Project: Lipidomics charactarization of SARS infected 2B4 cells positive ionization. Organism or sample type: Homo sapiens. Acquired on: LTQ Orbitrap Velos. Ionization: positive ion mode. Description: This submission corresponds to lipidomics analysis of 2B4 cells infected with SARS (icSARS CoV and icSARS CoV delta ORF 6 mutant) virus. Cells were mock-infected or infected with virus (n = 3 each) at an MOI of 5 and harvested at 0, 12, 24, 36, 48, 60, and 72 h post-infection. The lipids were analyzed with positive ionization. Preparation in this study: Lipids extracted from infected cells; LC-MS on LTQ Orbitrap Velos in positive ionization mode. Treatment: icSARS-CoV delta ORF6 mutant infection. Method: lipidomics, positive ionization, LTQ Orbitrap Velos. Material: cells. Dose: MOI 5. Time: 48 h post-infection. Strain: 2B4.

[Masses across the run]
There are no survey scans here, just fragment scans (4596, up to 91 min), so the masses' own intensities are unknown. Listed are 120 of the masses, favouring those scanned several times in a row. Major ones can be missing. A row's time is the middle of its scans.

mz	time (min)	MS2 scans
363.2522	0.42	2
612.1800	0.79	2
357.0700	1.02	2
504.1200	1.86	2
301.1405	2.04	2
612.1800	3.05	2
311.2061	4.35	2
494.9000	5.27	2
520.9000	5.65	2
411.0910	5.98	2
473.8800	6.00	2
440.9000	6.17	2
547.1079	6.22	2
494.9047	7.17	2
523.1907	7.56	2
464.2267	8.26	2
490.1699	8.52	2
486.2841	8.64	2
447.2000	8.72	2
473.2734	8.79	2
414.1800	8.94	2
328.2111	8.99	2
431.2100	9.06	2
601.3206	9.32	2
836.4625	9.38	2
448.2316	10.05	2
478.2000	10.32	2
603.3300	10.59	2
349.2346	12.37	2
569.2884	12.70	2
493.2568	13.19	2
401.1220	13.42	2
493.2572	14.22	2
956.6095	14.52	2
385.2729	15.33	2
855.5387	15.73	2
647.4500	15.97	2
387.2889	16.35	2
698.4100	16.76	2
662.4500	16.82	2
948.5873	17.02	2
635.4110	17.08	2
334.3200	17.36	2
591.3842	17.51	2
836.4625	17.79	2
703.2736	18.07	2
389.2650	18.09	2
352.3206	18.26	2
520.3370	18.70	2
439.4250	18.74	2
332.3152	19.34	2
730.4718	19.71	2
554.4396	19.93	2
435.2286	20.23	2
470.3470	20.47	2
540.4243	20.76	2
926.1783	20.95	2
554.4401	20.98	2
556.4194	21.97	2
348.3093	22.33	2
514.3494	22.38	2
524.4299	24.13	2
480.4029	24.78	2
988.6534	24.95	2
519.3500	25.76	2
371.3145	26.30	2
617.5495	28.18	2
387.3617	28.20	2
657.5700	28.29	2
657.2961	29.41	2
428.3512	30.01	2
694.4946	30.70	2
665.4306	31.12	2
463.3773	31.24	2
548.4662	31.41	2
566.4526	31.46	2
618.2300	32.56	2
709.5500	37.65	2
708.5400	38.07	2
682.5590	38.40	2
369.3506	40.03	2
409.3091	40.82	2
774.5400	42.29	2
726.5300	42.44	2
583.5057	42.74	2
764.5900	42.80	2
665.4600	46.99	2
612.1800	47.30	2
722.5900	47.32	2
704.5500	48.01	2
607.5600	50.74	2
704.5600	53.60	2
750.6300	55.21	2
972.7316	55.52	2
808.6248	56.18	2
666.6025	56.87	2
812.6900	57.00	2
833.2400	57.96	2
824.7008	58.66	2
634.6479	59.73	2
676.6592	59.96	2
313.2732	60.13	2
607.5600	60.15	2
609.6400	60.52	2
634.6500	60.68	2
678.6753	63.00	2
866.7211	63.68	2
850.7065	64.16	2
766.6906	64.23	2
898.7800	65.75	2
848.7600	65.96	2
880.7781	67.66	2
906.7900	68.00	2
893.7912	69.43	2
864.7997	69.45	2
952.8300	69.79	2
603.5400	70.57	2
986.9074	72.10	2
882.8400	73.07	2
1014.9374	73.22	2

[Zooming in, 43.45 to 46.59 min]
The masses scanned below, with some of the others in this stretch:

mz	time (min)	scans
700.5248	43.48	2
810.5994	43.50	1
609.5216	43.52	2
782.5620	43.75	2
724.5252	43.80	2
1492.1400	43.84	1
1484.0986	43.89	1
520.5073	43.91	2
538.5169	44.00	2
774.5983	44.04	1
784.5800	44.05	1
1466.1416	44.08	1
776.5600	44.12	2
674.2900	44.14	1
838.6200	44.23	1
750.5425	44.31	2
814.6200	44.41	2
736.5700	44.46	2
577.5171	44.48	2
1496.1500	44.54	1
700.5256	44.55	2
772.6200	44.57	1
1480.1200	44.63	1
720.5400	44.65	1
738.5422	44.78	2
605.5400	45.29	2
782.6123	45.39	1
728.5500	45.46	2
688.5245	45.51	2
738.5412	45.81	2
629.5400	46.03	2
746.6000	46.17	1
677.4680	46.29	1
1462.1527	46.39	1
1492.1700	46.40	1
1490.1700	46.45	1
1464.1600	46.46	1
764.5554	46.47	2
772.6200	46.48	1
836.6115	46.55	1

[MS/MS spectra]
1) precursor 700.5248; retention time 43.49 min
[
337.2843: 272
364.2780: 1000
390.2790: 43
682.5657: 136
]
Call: Ion formula probably C39H75NO7P+. A better scan would help confirm this.

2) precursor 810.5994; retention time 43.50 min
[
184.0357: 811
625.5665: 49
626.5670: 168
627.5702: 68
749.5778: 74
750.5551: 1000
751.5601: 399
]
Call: Tentatively the lipid PC 38:4 (C46H84NO8P, [M+H]+). A better scan would help confirm this.
Fragment ions:
184.0357 C8H8O5+•
625.5665 C39H78O3P+
626.5670 C45H72N+
750.5551 C44H79O7P+•

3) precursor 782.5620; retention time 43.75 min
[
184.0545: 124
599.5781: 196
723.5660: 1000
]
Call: [M+Na]+ of PC 34:1, C42H82NO8P. A better scan would help confirm this.
Fragment ions:
599.5781 C41H75O2+
723.5660 C41H81NaO6P+

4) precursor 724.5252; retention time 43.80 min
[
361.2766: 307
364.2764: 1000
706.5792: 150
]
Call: Ion formula probably C41H75NO7P+.
Fragment ions:
361.2766 C26H35N+•

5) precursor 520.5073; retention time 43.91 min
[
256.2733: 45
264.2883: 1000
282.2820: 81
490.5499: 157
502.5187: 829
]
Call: Ion formula C34H66NO2+; adduct and structure open. A better scan would help confirm this. Some main peaks are unassigned, so the spectrum may be mixed.

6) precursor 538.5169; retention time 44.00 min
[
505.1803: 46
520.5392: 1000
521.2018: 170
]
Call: Ion formula C34H68NO3+; adduct and structure open. A better scan would help confirm this. Some main peaks are unassigned, so the spectrum may be mixed.

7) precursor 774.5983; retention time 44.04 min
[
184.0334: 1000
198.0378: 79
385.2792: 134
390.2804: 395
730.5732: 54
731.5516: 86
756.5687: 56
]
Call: Ion formula probably C43H85NO8P+. A better scan would help confirm this.

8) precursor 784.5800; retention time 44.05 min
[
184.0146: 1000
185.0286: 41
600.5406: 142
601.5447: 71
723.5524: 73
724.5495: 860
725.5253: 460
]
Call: Ion formula probably C44H83NO8P+. A better scan would help confirm this. Some main peaks are unassigned, so the spectrum may be mixed.

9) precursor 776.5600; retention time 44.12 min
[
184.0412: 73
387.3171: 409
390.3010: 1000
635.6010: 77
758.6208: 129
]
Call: Ion formula C45H79NO7P+; adduct and structure open. Class: Glycerophospholipids. A better scan would help confirm this.
Fragment ions:
390.3010 C24H40NO3+

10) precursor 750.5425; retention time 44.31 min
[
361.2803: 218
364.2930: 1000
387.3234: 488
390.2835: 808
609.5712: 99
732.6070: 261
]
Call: Ion formula probably C43H77NO7P+. A better scan would help confirm this.

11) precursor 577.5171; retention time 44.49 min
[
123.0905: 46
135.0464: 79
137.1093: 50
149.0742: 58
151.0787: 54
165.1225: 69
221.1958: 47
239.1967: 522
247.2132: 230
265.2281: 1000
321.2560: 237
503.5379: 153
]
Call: Ion formula C37H69O4+; adduct and structure open. A better scan would help confirm this. Some main peaks are unassigned, so the spectrum may be mixed.

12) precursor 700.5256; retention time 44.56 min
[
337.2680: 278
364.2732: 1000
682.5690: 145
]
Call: Ion formula C39H75NO7P+; adduct and structure open. Class: Glycerophospholipids. A better scan would help confirm this.

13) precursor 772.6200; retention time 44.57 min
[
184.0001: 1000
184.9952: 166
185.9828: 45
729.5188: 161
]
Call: Ion formula probably C44H87NO7P+.
Fragment ions:
184.0001 C3H7NO6P+

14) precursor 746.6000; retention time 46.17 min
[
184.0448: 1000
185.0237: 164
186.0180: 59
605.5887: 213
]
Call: Tentative formulas, best first: C42H85NO7P+, score 0.26. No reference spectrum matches.

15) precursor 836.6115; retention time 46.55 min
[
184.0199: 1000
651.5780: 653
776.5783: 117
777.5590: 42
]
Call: Ion formula probably C48H87NO8P+. A better scan would help confirm this.

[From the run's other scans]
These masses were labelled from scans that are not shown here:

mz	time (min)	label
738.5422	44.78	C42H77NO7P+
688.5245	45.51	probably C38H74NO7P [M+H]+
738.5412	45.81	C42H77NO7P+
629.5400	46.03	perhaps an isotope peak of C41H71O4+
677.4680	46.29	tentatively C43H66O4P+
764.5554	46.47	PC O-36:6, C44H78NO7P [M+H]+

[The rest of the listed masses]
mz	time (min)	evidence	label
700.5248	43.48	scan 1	tentatively C39H75NO7P+
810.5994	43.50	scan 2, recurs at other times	tentatively PC 38:4, C46H84NO8P [M+H]+ (perhaps background, or a peak's tail)
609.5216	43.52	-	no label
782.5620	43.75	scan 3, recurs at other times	likely PC 34:1, C42H82NO8P [M+Na]+ (perhaps background, or a peak's tail)
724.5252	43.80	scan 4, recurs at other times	tentatively C41H75NO7P+ (perhaps background, or a peak's tail)
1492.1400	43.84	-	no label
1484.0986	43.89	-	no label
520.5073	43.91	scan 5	probably C34H66NO2+ (the spectrum may be mixed)
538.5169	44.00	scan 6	probably C34H68NO3+ (the spectrum may be mixed)
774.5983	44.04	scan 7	tentatively C43H85NO8P+
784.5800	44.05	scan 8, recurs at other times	tentatively C44H83NO8P+ (the spectrum may be mixed) (perhaps background, or a peak's tail)
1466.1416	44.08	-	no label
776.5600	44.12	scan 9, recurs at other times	probably C45H79NO7P+ (perhaps background, or a peak's tail)
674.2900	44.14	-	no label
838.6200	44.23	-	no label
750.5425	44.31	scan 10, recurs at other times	tentatively C43H77NO7P+ (perhaps background, or a peak's tail)
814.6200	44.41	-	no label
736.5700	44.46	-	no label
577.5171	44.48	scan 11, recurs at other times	probably C37H69O4+ (the spectrum may be mixed) (perhaps background, or a peak's tail)
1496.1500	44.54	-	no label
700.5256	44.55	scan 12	probably C39H75NO7P+
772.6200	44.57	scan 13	tentatively C44H87NO7P+
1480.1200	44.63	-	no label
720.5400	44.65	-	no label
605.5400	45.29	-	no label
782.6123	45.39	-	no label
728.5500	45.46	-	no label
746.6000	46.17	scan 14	no label
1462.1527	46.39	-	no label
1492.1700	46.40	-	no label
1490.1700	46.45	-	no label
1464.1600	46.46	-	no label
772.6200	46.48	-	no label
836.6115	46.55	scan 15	tentatively C48H87NO8P+